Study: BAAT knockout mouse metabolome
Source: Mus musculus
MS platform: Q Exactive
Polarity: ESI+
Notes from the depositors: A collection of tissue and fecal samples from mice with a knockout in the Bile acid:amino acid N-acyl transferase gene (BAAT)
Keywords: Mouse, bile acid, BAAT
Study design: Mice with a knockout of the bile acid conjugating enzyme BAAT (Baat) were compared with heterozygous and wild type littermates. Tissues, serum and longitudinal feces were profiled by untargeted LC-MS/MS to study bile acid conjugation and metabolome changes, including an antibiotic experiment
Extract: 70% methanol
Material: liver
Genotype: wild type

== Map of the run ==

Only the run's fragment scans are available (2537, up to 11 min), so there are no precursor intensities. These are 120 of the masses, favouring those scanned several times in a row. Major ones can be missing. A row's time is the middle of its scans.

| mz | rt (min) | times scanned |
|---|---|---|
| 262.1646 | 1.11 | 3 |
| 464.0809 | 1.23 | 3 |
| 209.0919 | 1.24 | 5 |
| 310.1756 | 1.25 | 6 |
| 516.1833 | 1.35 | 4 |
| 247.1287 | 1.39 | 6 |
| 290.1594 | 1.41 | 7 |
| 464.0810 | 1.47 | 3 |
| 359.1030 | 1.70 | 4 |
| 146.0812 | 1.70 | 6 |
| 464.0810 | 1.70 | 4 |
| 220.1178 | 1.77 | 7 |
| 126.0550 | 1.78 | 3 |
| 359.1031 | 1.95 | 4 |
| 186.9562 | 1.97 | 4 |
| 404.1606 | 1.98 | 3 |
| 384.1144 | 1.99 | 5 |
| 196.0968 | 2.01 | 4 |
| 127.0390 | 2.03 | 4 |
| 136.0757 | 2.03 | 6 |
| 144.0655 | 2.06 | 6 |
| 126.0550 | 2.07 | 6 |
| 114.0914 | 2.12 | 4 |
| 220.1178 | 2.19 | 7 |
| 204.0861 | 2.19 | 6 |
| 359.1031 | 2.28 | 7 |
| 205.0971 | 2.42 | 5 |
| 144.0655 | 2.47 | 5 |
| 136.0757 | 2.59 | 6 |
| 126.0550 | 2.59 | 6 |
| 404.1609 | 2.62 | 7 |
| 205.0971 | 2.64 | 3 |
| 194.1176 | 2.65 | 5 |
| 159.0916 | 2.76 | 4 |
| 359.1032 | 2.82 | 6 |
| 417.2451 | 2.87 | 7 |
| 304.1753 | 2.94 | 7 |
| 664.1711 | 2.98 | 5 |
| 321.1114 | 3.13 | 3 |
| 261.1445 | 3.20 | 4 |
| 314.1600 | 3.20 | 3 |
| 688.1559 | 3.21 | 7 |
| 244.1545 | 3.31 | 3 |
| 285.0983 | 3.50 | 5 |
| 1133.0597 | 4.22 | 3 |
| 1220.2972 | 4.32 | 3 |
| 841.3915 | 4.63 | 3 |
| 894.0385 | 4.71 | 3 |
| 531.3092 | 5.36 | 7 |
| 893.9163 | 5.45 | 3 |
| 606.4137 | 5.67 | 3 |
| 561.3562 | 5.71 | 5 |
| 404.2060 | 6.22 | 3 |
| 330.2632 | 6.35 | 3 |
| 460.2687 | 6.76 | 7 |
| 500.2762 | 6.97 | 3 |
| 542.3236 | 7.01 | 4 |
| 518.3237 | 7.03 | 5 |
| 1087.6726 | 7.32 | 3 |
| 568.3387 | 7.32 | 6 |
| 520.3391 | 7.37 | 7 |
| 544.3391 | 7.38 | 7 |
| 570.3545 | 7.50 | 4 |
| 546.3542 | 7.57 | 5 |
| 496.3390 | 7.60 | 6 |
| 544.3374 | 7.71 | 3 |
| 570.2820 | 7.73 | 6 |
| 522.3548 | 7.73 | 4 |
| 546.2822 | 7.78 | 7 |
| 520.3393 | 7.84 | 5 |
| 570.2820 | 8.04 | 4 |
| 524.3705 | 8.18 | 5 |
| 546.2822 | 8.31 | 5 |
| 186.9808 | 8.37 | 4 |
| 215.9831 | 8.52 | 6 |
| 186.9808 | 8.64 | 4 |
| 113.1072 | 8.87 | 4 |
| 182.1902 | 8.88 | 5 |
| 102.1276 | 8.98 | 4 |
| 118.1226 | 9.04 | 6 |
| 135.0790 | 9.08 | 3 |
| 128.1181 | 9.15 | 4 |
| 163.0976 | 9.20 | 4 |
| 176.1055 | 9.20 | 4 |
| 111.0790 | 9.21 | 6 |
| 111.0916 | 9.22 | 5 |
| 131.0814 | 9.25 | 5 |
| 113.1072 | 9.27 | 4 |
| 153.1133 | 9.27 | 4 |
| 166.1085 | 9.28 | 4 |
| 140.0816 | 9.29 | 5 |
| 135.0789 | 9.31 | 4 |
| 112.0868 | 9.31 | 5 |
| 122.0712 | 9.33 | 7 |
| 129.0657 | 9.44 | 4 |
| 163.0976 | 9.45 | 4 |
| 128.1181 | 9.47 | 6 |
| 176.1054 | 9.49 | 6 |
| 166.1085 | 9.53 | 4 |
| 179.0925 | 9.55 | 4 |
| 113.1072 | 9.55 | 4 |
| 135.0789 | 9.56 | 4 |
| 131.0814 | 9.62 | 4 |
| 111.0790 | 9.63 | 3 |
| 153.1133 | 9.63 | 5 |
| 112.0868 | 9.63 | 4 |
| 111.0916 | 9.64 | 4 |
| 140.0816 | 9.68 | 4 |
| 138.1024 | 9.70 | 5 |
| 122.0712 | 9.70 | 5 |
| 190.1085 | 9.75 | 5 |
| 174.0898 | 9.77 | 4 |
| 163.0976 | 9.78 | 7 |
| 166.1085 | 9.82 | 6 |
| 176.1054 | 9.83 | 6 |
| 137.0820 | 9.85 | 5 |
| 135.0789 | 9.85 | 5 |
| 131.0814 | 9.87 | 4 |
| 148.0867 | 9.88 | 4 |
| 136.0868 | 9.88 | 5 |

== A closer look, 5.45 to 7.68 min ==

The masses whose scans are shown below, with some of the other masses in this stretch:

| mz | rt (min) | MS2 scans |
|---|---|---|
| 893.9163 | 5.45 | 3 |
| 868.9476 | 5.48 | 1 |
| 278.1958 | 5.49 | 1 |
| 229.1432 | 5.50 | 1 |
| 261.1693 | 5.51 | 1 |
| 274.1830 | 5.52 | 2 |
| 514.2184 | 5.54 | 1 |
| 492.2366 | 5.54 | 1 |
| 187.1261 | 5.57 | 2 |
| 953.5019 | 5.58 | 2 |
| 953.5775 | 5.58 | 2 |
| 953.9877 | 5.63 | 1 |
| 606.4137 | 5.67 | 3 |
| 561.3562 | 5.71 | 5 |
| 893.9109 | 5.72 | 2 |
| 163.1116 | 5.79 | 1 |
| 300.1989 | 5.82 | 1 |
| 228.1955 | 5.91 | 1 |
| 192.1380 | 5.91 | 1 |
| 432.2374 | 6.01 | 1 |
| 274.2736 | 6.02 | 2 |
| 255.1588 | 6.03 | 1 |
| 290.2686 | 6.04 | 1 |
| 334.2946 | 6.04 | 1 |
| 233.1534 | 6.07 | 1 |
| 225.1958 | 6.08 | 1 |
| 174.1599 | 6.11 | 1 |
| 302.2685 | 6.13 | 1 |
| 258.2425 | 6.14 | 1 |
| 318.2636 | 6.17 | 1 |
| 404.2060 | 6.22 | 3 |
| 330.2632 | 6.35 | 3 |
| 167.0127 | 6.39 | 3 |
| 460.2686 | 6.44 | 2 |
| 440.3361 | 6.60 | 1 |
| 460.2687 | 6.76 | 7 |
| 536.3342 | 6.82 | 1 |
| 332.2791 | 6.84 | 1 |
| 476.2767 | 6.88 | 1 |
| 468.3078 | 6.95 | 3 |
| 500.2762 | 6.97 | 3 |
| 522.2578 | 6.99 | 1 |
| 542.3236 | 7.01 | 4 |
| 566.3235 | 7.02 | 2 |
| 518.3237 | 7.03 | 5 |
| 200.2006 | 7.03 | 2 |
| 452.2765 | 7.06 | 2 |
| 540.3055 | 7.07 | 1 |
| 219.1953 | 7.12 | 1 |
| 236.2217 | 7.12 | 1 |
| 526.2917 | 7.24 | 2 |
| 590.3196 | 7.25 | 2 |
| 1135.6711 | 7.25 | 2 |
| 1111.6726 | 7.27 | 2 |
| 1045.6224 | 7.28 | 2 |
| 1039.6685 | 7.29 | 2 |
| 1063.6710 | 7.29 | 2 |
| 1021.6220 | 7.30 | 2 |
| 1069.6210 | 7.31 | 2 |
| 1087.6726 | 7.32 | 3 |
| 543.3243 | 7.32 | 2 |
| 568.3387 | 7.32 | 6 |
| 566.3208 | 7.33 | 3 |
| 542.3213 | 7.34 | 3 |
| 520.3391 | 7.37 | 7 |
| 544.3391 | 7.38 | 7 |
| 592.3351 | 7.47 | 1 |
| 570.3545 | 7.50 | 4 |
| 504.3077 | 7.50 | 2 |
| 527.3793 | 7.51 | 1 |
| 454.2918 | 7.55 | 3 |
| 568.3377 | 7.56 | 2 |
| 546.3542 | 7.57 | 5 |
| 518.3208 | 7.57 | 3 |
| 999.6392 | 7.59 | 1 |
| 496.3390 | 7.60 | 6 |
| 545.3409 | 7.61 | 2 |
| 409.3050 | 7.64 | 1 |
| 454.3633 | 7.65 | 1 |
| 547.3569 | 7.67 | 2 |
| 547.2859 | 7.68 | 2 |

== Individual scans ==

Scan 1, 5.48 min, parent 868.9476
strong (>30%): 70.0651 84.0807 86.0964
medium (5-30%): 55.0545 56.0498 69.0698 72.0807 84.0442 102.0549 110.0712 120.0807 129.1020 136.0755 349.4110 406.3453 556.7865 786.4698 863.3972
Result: Fragments with one fitting formula: 110.0712 C5H8N3+, 86.0964 C5H12N+, 84.0807 C5H10N+, 72.0807 C4H10N+, 70.0651 C4H8N+. No confident formula. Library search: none.

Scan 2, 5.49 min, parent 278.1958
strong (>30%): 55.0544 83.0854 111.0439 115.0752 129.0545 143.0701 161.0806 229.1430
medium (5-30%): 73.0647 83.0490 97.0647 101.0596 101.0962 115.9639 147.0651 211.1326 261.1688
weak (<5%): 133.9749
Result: Peaks explained: 161.0806 C7H13O4+, 143.0701 C7H11O3+, 115.0752 C6H11O2+, 111.0439 C6H7O2+, 83.0854 C6H11+, 55.0544 C4H7+. Likely formula C13H24O5 ([M+NH4]+, ion C13H28NO5+). Estimated probability 0.99.

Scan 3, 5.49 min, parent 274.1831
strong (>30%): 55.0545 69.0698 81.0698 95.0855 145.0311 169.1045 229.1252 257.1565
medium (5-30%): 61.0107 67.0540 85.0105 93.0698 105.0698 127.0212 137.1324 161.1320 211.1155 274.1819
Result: Fragments: 257.1565 C14H25O2S+, 229.1252 C12H21O2S+, 81.0698 C6H9+, 69.0698 C5H9+. The ion is C14H28NO2S+. Estimated probability 0.93.

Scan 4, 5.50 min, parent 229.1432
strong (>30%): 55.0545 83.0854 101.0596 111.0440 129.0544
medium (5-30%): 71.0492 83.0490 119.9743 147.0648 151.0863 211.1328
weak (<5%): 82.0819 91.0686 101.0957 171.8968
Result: Fragments: 129.0544 C6H9O3+, 101.0596 C5H9O2+, 83.0854 C6H11+, 55.0545 C4H7+. The ion is C12H21O4+. Estimated probability 1.00.

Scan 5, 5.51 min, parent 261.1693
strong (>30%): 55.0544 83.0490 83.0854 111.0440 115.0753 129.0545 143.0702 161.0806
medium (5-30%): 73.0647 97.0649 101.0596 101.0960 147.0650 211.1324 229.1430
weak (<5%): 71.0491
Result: Appears at about the same time as scan 2, and the two masses fit one molecule, C13H24O5, as [M+NH4]+ there and [M+H]+ here. The ion is then C13H25O5+.

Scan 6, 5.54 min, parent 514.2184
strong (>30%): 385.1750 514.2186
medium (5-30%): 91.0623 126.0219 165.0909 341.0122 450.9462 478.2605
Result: Likely formula C21H37N3O8S ([M+Na]+, ion C21H37N3NaO8S+). Estimated probability 0.92. Class: Carboxylic acids and derivatives. Another ion of the same compound would help confirm this.

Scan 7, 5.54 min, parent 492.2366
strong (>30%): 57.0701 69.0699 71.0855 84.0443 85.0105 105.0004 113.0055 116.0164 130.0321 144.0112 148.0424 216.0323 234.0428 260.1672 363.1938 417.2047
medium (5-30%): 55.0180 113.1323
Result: Appears at about the same time as scan 6, and the two masses fit one molecule, C21H37N3O8S, as [M+Na]+ there and [M+H]+ here. So this ion is probably C21H38N3O8S+.
Structure candidates for C21H37N3O8S [M+H]+, most likely first: CCCCC(CC)COC(=O)CCSCC(NC(=O)CCC(N)C(=O)O)C(=O)NCC(=O)O (in silico): 0.13; CCCCCCCCOC(=O)CCSCC(NC(=O)CCC(N)C(=O)O)C(=O)NCC(=O)O (in silico): 0.04; not listed: 0.83

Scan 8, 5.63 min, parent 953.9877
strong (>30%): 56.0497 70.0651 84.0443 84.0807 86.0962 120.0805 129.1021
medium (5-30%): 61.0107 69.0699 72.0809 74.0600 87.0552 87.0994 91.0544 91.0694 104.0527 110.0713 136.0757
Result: Fragments with one fitting formula: 129.1021 C6H13N2O+, 86.0962 C5H12N+, 84.0807 C5H10N+, 84.0443 C4H6NO+, 70.0651 C4H8N+. No confident formula. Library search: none.

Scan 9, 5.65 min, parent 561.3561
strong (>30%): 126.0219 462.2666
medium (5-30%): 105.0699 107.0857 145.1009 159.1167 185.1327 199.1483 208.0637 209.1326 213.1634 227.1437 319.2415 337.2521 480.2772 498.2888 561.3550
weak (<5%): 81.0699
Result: Assigned ions: 480.2772 C26H42NO5S+, 462.2666 C26H40NO4S+, 126.0219 C2H8NO3S+. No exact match. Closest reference: Taurocholic acid, CC(CCC(=O)NCCS(=O)(=O)O)C1CCC2C3C(O)CC4CC(O)CCC4(C)C3CC(O)C12C ([M+NH4]+ 533.3255), shifted by +28.0313 (+C2H4). Ion C28H53N2O7S+, neutral C28H49NO7S. Treat the relationship as a lead only.

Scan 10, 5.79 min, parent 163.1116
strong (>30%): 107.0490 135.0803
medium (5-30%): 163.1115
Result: Fragments: 135.0803 C9H11O+, 107.0490 C7H7O+. The ion is C11H15O+. Estimated probability 1.00.
Structure candidates for C11H16O2 [M+H-H2O]+, most likely first: 1-(4-ethoxyphenyl)propan-1-ol, CCOc1ccc(C(O)CC)cc1: 0.18; not listed: 0.82

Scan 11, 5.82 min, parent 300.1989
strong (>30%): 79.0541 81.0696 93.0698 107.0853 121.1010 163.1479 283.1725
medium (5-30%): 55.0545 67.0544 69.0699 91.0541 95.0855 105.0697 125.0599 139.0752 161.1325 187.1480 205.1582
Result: Assigned product ions: 163.1479 C12H19+, 93.0698 C7H9+. The ion is C16H30NO2S+. Estimated probability 0.93.

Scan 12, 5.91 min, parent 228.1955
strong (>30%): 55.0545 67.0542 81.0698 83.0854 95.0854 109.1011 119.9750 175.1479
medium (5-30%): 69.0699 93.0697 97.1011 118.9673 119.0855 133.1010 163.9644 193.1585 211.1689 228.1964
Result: Peaks explained: 95.0854 C7H11+, 81.0698 C6H9+, 67.0542 C5H7+. The ion is C13H26NO2+. Estimated probability 0.98.

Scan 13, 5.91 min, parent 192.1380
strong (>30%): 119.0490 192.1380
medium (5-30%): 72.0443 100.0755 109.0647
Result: Assigned product ions: 119.0490 C8H7O+, 109.0647 C7H9O+, 100.0755 C5H10NO+, 72.0443 C3H6NO+. The ion is C12H18NO+. Estimated probability 1.00. Class: Benzene and substituted derivatives.

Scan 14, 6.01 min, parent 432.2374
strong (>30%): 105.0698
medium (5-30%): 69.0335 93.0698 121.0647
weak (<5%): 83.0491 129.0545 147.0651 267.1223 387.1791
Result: Assigned product ions: 121.0647 C8H9O+, 105.0698 C8H9+, 93.0698 C7H9+. Best ion formula, uncertain: C24H34NO6+. Estimated probability 0.85.

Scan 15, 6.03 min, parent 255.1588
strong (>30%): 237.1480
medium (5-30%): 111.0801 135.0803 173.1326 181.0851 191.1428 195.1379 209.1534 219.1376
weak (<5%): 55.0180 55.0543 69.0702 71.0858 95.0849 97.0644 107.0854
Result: Fragment formulas: 237.1480 C14H21O3+, 195.1379 C12H19O2+. Likely formula C14H22O4 ([M+H]+, ion C14H23O4+). Estimated probability 0.95.

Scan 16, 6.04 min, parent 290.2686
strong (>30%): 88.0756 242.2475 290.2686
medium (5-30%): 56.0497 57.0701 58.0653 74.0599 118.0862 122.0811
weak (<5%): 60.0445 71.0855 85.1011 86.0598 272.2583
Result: Fragment formulas: 242.2475 C15H32NO+, 88.0756 C4H10NO+, 56.0497 C3H6N+. The ion is C16H36NO3+. Estimated probability 0.99. Class: Organonitrogen compounds.

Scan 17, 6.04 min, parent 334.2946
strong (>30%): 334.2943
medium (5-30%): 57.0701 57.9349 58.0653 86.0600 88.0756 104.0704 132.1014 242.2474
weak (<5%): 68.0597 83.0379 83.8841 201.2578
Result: Peaks explained: 242.2474 C15H32NO+, 132.1014 C6H14NO2+, 88.0756 C4H10NO+, 86.0600 C4H8NO+, 58.0653 C3H8N+, 57.0701 C4H9+. The ion is C18H40NO4+. Estimated probability 0.97. Class: Organonitrogen compounds.

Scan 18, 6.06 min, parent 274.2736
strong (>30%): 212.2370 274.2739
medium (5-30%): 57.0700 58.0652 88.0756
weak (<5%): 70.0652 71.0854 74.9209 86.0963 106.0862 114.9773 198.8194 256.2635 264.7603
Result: Peaks explained: 212.2370 C14H30N+, 106.0862 C4H12NO2+, 88.0756 C4H10NO+, 70.0652 C4H8N+, 58.0652 C3H8N+, 57.0700 C4H9+. Likely formula C16H35NO2 ([M+H]+, ion C16H36NO2+). Estimated probability 0.96.
Structure candidates for C16H35NO2 [M+H]+, most likely first: 2-[2-(dodecylamino)ethoxy]ethanol, CCCCCCCCCCCCNCCOCCO: 0.08; Lauryldiethanolamine, CCCCCCCCCCCCN(CCO)CCO: 0.05; not listed: 0.87

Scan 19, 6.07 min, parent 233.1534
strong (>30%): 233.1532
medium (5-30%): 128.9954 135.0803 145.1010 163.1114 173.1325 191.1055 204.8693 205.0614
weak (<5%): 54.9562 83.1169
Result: The ion is C15H21O2+. Estimated probability 0.98.
Structure candidates for C15H20O2 [M+H]+, most likely first: Pterosin Z, Cc1cc2c(c(C)c1CCO)C(=O)C(C)(C)C2: 0.11; 1-(2,3,3,4,7-pentamethyl-2H-1-benzofuran-5-yl)ethanone, CC(=O)c1cc(C)c2c(c1C)C(C)(C)C(C)O2: 0.05; 3-butyl-6-propan-2-yl-3H-1-benzofuran-2-one, CCCCC1C(=O)Oc2cc(C(C)C)ccc21: 0.04; not listed: 0.80

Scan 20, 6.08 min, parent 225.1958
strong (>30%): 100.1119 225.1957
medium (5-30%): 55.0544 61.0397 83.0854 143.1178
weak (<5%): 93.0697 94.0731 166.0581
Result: Assigned product ions: 143.1178 C7H15N2O+, 100.1119 C6H14N+, 83.0854 C6H11+. [M+H]+, C13H24N2O, O=C(NC1CCCCC1)NC1CCCCC1, Dicyclohexylurea [level 2]

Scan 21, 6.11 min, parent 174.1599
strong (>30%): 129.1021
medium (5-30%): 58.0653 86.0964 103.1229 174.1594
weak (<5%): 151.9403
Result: Peaks explained: 129.1021 C6H13N2O+, 86.0964 C5H12N+. The ion is C8H20N3O+. Estimated probability 1.00.
Structure candidates for C8H19N3O [M+H]+, most likely first: 1-[3-(dimethylamino)propyl]-3-ethylurea, CCNC(=O)NCCCN(C)C: 0.20; not listed: 0.80

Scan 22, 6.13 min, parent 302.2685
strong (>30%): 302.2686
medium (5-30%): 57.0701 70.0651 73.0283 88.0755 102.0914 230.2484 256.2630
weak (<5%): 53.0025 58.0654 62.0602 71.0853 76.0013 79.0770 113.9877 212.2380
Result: Assigned ions: 256.2630 C16H34NO+, 230.2484 C14H32NO+, 88.0755 C4H10NO+, 73.0283 C3H5O2+, 70.0651 C4H8N+, 57.0701 C4H9+. Likely formula C17H35NO3 ([M+H]+, ion C17H36NO3+). Estimated probability 0.76.

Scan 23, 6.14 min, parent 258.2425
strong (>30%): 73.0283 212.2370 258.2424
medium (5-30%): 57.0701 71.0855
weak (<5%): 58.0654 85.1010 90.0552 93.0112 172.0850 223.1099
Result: Assigned ions: 212.2370 C14H30N+, 73.0283 C3H5O2+, 71.0855 C5H11+, 57.0701 C4H9+. Likely formula C15H31NO2 ([M+H]+, ion C15H32NO2+). Estimated probability 0.85. Class: Carboxylic acids and derivatives.

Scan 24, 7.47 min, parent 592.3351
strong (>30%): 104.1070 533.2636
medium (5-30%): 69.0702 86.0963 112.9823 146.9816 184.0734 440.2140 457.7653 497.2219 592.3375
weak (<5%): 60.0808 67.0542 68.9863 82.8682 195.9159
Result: Peaks explained: 533.2636 C27H43NaO7P+, 104.1070 C5H14NO+. Likely the lipid LPC 22:5 (C30H52NO7P, [M+Na]+). Estimated probability 0.87.

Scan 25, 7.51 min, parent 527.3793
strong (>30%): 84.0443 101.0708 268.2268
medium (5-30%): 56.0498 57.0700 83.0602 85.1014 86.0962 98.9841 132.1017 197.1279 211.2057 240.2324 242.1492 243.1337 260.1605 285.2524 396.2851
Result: Assigned product ions: 268.2268 C16H30NO2+, 101.0708 C4H9N2O+, 86.0962 C5H12N+, 84.0443 C4H6NO+. Likely formula C27H50N4O6 ([M+H]+, ion C27H51N4O6+). Estimated probability 0.97. Class: Carboxylic acids and derivatives.

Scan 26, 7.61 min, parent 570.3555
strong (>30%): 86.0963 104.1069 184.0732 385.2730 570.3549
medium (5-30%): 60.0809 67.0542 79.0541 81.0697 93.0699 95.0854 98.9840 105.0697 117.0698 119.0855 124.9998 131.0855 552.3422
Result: Elutes with scan 24, and together they fit one molecule, C30H52NO7P, as [M+Na]+ there and [M+H]+ here. Assigned product ions: 385.2730 C25H37O3+, 184.0732 C5H15NO4P+, 104.1069 C5H14NO+. LPC 22:5, C30H52NO7P, [M+H]+; lysophosphatidylcholine by its class-specific fragments. Double-bond position and branching are not determined.

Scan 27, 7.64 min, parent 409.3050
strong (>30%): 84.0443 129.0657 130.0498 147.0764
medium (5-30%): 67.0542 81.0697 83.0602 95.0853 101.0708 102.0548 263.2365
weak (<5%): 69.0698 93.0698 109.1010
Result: Fragment formulas: 147.0764 C5H11N2O3+, 130.0498 C5H8NO3+, 129.0657 C5H9N2O2+, 84.0443 C4H6NO+, 83.0602 C4H7N2+, 67.0542 C5H7+. The ion is C23H41N2O4+. Estimated probability 1.00. Class: Carboxylic acids and derivatives.

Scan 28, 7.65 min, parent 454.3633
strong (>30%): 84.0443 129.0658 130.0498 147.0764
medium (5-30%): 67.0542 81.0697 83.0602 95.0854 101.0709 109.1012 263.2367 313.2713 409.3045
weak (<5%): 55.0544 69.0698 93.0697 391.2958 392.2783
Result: Peaks explained: 147.0764 C5H11N2O3+, 130.0498 C5H8NO3+, 129.0658 C5H9N2O2+, 84.0443 C4H6NO+. Likely formula C25H44N2O4 ([M+NH4]+, ion C25H48N3O4+). Estimated probability 0.90. Class: Carboxylic acids and derivatives.

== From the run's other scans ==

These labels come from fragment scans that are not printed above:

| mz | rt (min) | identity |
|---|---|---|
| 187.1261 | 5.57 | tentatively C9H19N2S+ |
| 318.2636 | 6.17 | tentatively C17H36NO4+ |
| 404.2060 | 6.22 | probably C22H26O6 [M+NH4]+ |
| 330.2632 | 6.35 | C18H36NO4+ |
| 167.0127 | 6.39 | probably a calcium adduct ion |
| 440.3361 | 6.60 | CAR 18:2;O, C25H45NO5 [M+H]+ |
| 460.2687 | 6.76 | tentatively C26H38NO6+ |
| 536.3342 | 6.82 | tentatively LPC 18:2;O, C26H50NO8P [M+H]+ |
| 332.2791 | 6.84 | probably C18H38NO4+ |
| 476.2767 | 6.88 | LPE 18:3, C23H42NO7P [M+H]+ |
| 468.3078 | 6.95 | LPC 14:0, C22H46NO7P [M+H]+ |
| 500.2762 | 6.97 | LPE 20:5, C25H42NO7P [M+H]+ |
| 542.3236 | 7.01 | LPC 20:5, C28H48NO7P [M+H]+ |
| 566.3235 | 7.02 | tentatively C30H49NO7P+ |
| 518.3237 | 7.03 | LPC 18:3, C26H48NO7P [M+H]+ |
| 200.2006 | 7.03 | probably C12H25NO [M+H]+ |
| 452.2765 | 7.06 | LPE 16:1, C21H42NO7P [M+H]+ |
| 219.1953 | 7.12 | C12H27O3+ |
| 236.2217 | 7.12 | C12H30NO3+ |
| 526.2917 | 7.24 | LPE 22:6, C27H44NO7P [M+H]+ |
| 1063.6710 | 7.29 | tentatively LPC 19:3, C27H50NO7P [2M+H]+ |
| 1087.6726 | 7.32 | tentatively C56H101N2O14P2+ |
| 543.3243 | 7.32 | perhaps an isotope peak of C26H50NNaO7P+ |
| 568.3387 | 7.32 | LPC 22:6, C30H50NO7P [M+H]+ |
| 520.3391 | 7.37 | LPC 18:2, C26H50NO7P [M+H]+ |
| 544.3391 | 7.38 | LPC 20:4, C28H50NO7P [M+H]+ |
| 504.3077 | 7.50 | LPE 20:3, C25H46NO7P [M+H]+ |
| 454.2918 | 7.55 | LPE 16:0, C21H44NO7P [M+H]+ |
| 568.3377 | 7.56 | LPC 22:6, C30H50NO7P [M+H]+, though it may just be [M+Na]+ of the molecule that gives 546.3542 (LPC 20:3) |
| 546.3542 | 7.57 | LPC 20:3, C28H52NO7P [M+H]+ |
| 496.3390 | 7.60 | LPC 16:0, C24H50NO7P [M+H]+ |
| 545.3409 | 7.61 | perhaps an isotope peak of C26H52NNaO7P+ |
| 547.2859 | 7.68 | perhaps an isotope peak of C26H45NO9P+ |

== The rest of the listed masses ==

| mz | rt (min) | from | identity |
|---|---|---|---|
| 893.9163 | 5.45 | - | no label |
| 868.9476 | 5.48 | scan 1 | no label |
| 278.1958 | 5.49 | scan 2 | probably C13H24O5 [M+NH4]+ |
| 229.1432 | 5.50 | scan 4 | C12H21O4+ |
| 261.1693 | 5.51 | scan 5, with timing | probably [M+H]+ of the molecule that gives 278.1958 (C13H24O5) |
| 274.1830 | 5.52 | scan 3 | C14H28NO2S+ |
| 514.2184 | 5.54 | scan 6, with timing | probably [M+Na]+ of the molecule that gives 492.2366 (C21H37N3O8S) |
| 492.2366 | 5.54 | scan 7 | probably C21H37N3O8S [M+H]+ |
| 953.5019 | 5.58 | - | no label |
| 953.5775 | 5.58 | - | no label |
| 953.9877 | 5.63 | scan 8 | no label |
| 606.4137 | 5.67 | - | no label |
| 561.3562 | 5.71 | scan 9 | probably C28H49NO7S [M+NH4]+ |
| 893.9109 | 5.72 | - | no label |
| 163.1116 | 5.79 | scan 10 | C11H15O+ |
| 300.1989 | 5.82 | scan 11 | C16H30NO2S+ |
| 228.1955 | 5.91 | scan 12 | C13H26NO2+ |
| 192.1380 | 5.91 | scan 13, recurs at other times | C12H18NO+ (perhaps background, or a peak's tail) |
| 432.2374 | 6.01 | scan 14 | tentatively C24H34NO6+ |
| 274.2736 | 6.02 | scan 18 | probably C16H35NO2 [M+H]+ |
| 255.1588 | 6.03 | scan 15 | probably C14H22O4 [M+H]+ |
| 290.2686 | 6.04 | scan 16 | C16H36NO3+ |
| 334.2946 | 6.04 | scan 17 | C18H40NO4+ |
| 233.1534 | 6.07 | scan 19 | C15H21O2+ |
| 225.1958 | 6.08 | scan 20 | putatively Dicyclohexylurea, C13H24N2O [M+H]+, usually a lab contaminant |
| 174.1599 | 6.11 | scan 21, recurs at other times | C8H20N3O+ (perhaps background, or a peak's tail) |
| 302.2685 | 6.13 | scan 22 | probably C17H35NO3 [M+H]+ |
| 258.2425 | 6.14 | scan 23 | probably C15H31NO2 [M+H]+ |
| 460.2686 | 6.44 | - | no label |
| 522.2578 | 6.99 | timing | probably [M+Na]+ of the molecule that gives 500.2762 (LPE 20:5) |
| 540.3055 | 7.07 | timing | probably [M+Na]+ of the molecule that gives 518.3237 (LPC 18:3) |
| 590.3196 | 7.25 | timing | probably [M+Na]+ of the molecule that gives 568.3387 (LPC 22:6) |
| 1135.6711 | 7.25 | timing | probably [2M+H]+ of the molecule that gives 568.3387 (LPC 22:6) |
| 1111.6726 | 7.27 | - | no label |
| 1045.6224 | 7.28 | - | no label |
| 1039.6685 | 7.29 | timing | probably [2M+H]+ of the molecule that gives 520.3391 (LPC 18:2) |
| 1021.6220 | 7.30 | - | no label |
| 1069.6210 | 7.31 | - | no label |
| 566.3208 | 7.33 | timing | probably [M+Na]+ of the molecule that gives 544.3391 (LPC 20:4) |
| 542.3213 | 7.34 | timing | probably [M+Na]+ of the molecule that gives 520.3391 (LPC 18:2) |
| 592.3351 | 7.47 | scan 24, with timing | probably [M+Na]+ of the molecule that gives 570.3545 (LPC 22:5) |
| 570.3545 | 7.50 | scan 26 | LPC 22:5, C30H52NO7P [M+H]+ |
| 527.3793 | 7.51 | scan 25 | probably C27H50N4O6 [M+H]+ |
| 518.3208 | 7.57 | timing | probably [M+Na]+ of the molecule that gives 496.3390 (LPC 16:0) |
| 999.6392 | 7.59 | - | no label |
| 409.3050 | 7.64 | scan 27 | C23H41N2O4+ |
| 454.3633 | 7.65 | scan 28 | probably C25H44N2O4 [M+NH4]+ |
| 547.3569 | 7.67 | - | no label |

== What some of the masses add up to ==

- At 5.49 min, 2 masses probably come from one molecule, C13H24O5: 278.1958 [M+NH4]+ and 261.1693 [M+H]+.
- At 5.54 min, 2 masses probably come from one molecule, C21H37N3O8S: 492.2366 [M+H]+ and 514.2184 [M+Na]+.
- At 6.97 min, 2 masses probably come from one molecule, LPE 20:5 (C25H42NO7P): 500.2762 [M+H]+ and 522.2578 [M+Na]+.
- At 7.03 min, 2 masses probably come from one molecule, LPC 18:3 (C26H48NO7P): 518.3237 [M+H]+ and 540.3055 [M+Na]+.
- At 7.32 min, 3 masses probably come from one molecule, LPC 22:6 (C30H50NO7P): 568.3387 [M+H]+, 590.3196 [M+Na]+ and 1135.6711 [2M+H]+.
- At 7.37 min, 3 masses probably come from one molecule, LPC 18:2 (C26H50NO7P): 520.3391 [M+H]+, 542.3213 [M+Na]+ and 1039.6685 [2M+H]+.
- At 7.38 min, 2 masses probably come from one molecule, LPC 20:4 (C28H50NO7P): 544.3391 [M+H]+ and 566.3208 [M+Na]+.
- At 7.50 min, 2 masses probably come from one molecule, LPC 22:5 (C30H52NO7P): 570.3545 [M+H]+ and 592.3351 [M+Na]+.
- At 7.60 min, 2 masses probably come from one molecule, LPC 16:0 (C24H50NO7P): 496.3390 [M+H]+ and 518.3208 [M+Na]+.